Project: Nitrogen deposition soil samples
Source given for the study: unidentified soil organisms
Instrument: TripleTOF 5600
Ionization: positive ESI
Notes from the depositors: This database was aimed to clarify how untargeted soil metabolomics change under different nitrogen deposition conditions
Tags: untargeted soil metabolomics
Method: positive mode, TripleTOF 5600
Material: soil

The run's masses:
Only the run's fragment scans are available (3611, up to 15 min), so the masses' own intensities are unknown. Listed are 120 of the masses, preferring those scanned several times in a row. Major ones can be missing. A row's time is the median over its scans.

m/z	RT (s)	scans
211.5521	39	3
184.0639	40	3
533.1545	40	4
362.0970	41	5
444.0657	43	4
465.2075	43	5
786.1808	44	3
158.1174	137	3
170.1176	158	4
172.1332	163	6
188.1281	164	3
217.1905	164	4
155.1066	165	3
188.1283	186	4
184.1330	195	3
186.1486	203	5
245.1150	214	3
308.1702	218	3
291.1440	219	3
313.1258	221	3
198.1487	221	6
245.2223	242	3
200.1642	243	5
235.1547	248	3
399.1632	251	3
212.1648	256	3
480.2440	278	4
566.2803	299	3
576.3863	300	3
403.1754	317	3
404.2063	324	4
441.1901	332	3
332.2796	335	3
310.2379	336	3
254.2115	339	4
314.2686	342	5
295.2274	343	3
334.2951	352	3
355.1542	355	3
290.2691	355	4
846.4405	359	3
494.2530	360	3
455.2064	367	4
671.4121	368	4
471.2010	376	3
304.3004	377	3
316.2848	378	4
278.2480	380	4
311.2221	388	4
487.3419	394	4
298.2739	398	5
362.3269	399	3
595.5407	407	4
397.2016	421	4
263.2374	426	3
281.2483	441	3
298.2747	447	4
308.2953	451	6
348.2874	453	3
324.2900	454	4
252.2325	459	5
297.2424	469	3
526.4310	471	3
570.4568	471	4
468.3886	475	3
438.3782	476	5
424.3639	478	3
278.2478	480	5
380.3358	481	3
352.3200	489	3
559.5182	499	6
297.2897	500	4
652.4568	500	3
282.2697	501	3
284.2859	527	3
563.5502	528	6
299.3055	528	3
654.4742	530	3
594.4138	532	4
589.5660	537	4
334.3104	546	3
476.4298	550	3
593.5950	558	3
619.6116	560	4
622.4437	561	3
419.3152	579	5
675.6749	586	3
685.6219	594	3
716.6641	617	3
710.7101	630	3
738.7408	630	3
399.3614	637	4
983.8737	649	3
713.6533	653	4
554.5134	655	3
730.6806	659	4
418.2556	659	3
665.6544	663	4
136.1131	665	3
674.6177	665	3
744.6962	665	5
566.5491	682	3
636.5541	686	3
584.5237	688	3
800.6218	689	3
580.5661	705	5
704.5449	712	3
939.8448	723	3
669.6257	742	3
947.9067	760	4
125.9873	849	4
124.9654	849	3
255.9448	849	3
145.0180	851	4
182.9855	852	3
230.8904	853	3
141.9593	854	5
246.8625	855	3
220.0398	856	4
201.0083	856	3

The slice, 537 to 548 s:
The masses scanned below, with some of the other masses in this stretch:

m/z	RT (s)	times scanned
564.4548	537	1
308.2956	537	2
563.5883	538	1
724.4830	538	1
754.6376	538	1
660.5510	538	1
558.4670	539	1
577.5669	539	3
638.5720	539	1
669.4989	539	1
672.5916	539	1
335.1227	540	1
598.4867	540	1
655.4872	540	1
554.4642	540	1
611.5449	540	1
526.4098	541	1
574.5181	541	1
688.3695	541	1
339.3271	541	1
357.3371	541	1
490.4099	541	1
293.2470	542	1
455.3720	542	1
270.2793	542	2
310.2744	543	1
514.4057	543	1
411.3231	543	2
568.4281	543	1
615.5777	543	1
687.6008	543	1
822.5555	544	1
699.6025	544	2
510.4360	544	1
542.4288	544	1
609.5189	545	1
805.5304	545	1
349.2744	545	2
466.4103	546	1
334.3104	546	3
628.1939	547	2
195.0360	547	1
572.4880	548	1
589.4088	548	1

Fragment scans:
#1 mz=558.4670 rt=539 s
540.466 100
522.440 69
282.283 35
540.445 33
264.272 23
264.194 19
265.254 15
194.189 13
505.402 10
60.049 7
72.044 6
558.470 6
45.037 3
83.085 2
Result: Tentatively the lipid Cer 32:1;O5 (C32H63NO6, [M+H]+). A better scan would help confirm this. Confidence 0.71.
Peak formulas, by exact mass: m/z 72.044 C3H6NO+; m/z 194.189 C13H24N+; m/z 264.194 C16H26NO2+; m/z 265.254 C18H33O+; m/z 540.466 C32H62NO5+; m/z 558.470 C32H64NO6+ precursor

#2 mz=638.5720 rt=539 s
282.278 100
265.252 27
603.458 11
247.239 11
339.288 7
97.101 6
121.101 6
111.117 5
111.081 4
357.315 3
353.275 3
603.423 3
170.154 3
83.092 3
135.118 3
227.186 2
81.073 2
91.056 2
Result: C39H76NO5+; most likely C39H75NO5 as [M+H]+. No structure assigned. Confidence 0.70. Likely class: Glycerolipids.
Peak formulas, by exact mass: m/z 97.101 C7H13+; m/z 111.081 C7H11O+; m/z 111.117 C8H15+; m/z 121.101 C9H13+; m/z 265.252 C18H33O+; m/z 282.278 C18H36NO+; m/z 339.288 C21H39O3+

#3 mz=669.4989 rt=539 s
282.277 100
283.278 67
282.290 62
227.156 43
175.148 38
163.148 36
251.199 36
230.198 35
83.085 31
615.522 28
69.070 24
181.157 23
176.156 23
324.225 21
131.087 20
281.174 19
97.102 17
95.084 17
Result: Small ions: 97.102 C7H13+, 83.085 C6H11+, 69.070 C5H9+. Formula: undetermined. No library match.

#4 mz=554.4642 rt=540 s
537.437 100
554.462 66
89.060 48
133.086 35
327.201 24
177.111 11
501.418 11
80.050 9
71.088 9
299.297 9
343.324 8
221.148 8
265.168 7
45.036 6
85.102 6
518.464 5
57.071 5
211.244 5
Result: C29H64NO8+; most likely C29H60O8 as [M+NH4]+. No structure assigned. Confidence 0.95. Likely class: Organooxygen compounds.
Peak formulas, by exact mass: m/z 57.071 C4H9+; m/z 85.102 C6H13+; m/z 211.244 C15H31+; m/z 299.297 C19H39O2+; m/z 327.201 C14H31O8+; m/z 501.418 C29H57O6+; m/z 537.437 C29H61O8+; m/z 554.462 C29H64NO8+ precursor
Ranked candidates for C29H60O8 [M+NH4]+: CCCCCCCCCCCCCCCOCCOCCOCCOCCOCCOCCOCCO 0.51; CC(C)CCCC(C)CCCC(C)CCOCCOCCOCCOCCOCCOCCOCCO 0.05; none of these 0.44

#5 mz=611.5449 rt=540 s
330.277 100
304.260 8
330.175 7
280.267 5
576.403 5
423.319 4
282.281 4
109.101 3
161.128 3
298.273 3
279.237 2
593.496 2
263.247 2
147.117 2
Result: Best ion formula, uncertain: C38H72N2NaO2+. Another ion of the same compound would help confirm this. Confidence 0.64.
Peak formulas, by exact mass: m/z 280.267 C18H34NO+; m/z 304.260 C18H35NNaO+

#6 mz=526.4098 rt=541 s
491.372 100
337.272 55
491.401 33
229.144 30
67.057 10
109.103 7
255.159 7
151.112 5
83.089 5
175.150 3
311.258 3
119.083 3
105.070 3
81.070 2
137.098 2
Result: Composition C30H56NO6+; not identified further. Confidence 0.99. Likely class: Glycerolipids.
Peak formulas, by exact mass: m/z 109.103 C8H13+; m/z 151.112 C10H15O+; m/z 229.144 C12H21O4+; m/z 255.159 C14H23O4+; m/z 337.272 C21H37O3+; m/z 491.372 C30H51O5+

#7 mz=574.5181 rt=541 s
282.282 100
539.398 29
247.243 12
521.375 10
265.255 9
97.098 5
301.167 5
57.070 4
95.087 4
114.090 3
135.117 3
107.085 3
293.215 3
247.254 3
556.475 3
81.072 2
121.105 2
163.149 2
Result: Best ion formula, uncertain: C37H68NO3+. This spectrum alone may not be enough to confirm it. Confidence 0.56.
Peak formulas, by exact mass: m/z 247.243 C18H31+; m/z 265.255 C18H33O+; m/z 282.282 C18H36NO+

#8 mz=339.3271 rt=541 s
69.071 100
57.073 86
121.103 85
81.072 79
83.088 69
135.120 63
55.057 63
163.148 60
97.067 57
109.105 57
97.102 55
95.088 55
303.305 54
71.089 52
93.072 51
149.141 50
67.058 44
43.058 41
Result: Composition C22H43O2+; not identified further. A better scan would help confirm this. Much of the strong signal is not assigned to this ion.

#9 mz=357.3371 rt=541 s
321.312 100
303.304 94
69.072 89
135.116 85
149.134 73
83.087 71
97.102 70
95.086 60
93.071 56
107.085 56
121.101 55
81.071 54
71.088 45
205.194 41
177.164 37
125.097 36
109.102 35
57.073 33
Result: C22H45O3+; most likely C22H44O3 as [M+H]+. No structure assigned. Confidence 0.94. Likely class: Fatty Acyls.
Peak formulas, by exact mass: m/z 81.071 C6H9+; m/z 83.087 C6H11+; m/z 93.071 C7H9+; m/z 95.086 C7H11+; m/z 97.102 C7H13+; m/z 107.085 C8H11+; m/z 109.102 C8H13+; m/z 121.101 C9H13+; m/z 125.097 C8H13O+; m/z 135.116 C10H15+; m/z 149.134 C11H17+; m/z 177.164 C13H21+; m/z 303.304 C22H39+
Ranked candidates for C22H44O3 [M+H]+: 22-hydroxydocosanoate, O=C(O)CCCCCCCCCCCCCCCCCCCCCO 0.31; 9-hydroxydocosanoic acid, CCCCCCCCCCCCCC(O)CCCCCCCC(=O)O 0.03; none of these 0.66

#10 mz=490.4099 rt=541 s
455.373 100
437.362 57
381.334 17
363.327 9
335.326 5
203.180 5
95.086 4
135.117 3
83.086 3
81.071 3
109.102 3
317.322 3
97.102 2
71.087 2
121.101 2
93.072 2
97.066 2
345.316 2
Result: Tentatively the lipid MG 24:1;O2 (C27H52O6, [M+NH4]+). Confidence 0.54.
Peak formulas, by exact mass: m/z 203.180 C15H23+; m/z 363.327 C24H43O2+; m/z 381.334 C24H45O3+; m/z 437.362 C27H49O4+; m/z 455.373 C27H51O5+

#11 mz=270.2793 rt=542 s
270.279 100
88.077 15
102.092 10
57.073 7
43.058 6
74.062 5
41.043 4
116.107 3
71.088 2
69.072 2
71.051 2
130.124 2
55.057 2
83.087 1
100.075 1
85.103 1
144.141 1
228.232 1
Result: Tentatively Heptadecanamide, CCCCCCCCCCCCCCCCC(N)=O or a related isomer (C17H35NO, [M+H]+). Confidence 0.56.
Peak formulas, by exact mass: m/z 83.087 C6H11+; m/z 85.103 C6H13+; m/z 88.077 C4H10NO+; m/z 100.075 C5H10NO+; m/z 102.092 C5H12NO+; m/z 116.107 C6H14NO+; m/z 130.124 C7H16NO+; m/z 228.232 C14H30NO+; m/z 270.279 C17H36NO+ precursor

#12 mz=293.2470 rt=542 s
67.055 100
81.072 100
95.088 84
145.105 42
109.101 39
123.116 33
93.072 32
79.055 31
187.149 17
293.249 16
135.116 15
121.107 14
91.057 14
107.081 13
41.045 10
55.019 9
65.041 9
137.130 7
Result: Tentatively the lipid FA 18:3 methyl ester (C19H32O2, [M+H]+). A better scan would help confirm this. Confidence 0.55.
Peak formulas, by exact mass: m/z 55.019 C3H3O+; m/z 67.055 C5H7+; m/z 79.055 C6H7+; m/z 81.072 C6H9+; m/z 109.101 C8H13+; m/z 123.116 C9H15+; m/z 135.116 C10H15+; m/z 293.249 C19H33O2+ precursor

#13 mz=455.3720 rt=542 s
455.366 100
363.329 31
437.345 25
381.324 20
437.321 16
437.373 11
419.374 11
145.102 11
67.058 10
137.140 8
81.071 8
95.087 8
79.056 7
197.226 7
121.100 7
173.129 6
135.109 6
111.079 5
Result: Small ions: 145.102 C11H13+, 95.087 C7H11+, 81.071 C6H9+, 79.056 C6H7+. Formula: undetermined. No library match.

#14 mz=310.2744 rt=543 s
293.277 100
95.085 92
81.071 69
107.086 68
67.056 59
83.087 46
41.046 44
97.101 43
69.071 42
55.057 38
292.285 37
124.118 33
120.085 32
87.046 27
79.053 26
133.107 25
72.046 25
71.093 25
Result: Comes out with scan 12, and together they fit one molecule, C19H32O2, as [M+H]+ there and [M+NH4]+ here. The ion is then C19H36NO2+.

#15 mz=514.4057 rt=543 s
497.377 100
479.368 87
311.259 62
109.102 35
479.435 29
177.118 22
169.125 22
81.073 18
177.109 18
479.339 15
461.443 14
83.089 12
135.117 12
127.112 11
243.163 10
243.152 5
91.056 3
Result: Losses from the precursor: NH3 to 497.377, H2O + NH3 to 479.368. Small ions: 109.102 C8H13+. Formula: undetermined. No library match.

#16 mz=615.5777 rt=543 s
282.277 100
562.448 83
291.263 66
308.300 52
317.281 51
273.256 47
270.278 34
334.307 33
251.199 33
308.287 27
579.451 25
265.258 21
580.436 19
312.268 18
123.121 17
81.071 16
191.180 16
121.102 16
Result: Small ions: 121.102 C9H13+, 81.071 C6H9+. Formula: undetermined. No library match.

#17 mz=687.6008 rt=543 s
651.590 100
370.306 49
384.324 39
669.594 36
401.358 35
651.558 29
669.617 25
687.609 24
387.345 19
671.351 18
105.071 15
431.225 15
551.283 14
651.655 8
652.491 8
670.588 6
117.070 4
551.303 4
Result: Losses from the precursor: H2O to 669.594. Small ions: 105.071 C8H9+. Formula: undetermined. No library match.

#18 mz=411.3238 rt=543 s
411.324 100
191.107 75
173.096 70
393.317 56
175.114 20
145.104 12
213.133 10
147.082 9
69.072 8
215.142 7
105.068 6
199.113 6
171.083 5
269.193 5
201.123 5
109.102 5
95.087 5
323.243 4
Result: Composition C28H43O2+; not identified further. Confidence 1.00.
Peak formulas, by exact mass: m/z 95.087 C7H11+; m/z 109.102 C8H13+; m/z 147.082 C10H11O+; m/z 173.096 C12H13O+; m/z 175.114 C12H15O+; m/z 191.107 C12H15O2+; m/z 199.113 C14H15O+; m/z 215.142 C15H19O+; m/z 269.193 C19H25O+; m/z 393.317 C28H41O+; m/z 411.324 C28H43O2+ precursor

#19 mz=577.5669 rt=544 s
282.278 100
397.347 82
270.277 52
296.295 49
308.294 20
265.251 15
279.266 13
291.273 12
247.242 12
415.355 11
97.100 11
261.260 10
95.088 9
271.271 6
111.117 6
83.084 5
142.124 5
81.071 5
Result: Small ions: 111.117 C8H15+, 97.100 C7H13+. Formula: undetermined. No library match.

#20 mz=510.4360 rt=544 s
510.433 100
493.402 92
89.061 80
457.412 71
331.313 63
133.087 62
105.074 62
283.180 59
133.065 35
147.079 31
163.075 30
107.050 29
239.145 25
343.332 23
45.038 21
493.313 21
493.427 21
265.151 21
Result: Small ions: 89.061 C4H9O2+. Often a marker: 89.061 (polyethylene glycol unit); isomers are possible. Formula: undetermined. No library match.

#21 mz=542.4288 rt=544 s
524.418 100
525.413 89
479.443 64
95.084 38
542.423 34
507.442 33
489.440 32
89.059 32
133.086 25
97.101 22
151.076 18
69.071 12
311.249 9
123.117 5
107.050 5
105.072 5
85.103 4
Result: Best ion formula, uncertain: C27H60NO9+. This spectrum alone may not be enough to confirm it. Confidence 0.55.
Peak formulas, by exact mass: m/z 69.071 C5H9+; m/z 89.059 C4H9O2+; m/z 95.084 C7H11+; m/z 97.101 C7H13+; m/z 105.072 C8H9+; m/z 107.050 C7H7O+; m/z 123.117 C9H15+; m/z 133.086 C6H13O3+; m/z 151.076 C9H11O2+; m/z 524.418 C27H58NO8+; m/z 542.423 C27H60NO9+ precursor

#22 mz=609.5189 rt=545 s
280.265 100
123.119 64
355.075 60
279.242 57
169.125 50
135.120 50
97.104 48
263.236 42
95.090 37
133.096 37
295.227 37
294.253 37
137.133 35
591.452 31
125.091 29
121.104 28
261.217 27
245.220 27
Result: Small ions: 137.133 C10H17+, 133.096 C5H13N2O2+, 123.119 C9H15+. Formula: undetermined. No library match.

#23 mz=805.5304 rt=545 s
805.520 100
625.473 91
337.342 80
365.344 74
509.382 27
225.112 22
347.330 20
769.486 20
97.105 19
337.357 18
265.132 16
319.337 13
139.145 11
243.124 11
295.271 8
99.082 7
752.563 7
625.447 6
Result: Losses from the precursor: C6H12O6 to 625.473. Formula: undetermined. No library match.

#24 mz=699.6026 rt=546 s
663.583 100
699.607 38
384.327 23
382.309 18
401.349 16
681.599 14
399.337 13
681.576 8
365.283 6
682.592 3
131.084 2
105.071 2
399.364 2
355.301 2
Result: Best ion formula, uncertain: C44H79N2O4+. Another ion of the same compound would help confirm this. Confidence 0.60.
Peak formulas, by exact mass: m/z 382.309 C26H40NO+; m/z 384.327 C26H42NO+; m/z 399.337 C26H43N2O+; m/z 663.583 C44H75N2O2+; m/z 681.599 C44H77N2O3+; m/z 699.607 C44H79N2O4+ precursor

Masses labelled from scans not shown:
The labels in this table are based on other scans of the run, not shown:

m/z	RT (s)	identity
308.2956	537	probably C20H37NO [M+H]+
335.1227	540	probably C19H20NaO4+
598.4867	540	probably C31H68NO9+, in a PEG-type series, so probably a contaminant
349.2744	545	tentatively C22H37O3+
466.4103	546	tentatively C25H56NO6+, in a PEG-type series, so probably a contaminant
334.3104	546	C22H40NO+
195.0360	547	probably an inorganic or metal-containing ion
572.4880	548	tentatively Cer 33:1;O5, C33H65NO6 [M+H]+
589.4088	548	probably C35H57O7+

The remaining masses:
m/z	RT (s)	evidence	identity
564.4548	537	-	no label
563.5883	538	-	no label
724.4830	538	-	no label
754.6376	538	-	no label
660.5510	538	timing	probably [M+Na]+ of the molecule that gives 638.5720 (C39H75NO5)
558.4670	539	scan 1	tentatively Cer 32:1;O5, C32H63NO6 [M+H]+
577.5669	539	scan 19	no label
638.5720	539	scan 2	probably C39H75NO5 [M+H]+
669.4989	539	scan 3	no label
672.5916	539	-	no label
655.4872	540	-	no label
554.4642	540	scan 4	probably C29H60O8 [M+NH4]+, in a PEG-type series, so probably a contaminant
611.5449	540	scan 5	tentatively C38H72N2NaO2+
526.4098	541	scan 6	C30H56NO6+
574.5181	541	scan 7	tentatively C37H68NO3+
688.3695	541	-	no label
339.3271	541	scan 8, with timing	probably [M+H-H2O]+ of the molecule that gives 357.3371 (C22H44O3)
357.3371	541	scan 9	probably C22H44O3 [M+H]+
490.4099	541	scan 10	tentatively MG 24:1;O2, C27H52O6 [M+NH4]+
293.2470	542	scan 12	tentatively FA 18:3 methyl ester, C19H32O2 [M+H]+
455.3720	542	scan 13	no label
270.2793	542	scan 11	tentatively Heptadecanamide or an isomer, C17H35NO [M+H]+, usually a lab contaminant
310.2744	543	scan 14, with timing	probably [M+NH4]+ of the molecule that gives 293.2470 (tentatively FA 18:3 methyl ester)
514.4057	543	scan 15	no label
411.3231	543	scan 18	C28H43O2+
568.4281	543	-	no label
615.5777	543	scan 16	no label
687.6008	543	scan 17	no label
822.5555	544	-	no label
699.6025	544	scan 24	tentatively C44H79N2O4+
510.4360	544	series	probably an ethoxylated polymer, one of a series with steps of C2H4O
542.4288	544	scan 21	tentatively C27H60NO9+
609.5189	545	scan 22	no label
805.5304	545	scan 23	no label
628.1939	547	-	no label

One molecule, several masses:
- At 539 s, 2 masses probably come from one molecule, C39H75NO5: 638.5720 [M+H]+ and 660.5510 [M+Na]+.
- At 541 s, 2 masses probably come from one molecule, C22H44O3: 357.3371 [M+H]+ and 339.3271 [M+H-H2O]+.
- At 542 s, 2 masses probably come from one molecule, tentatively FA 18:3 methyl ester (C19H32O2): 293.2470 [M+H]+ and 310.2744 [M+NH4]+.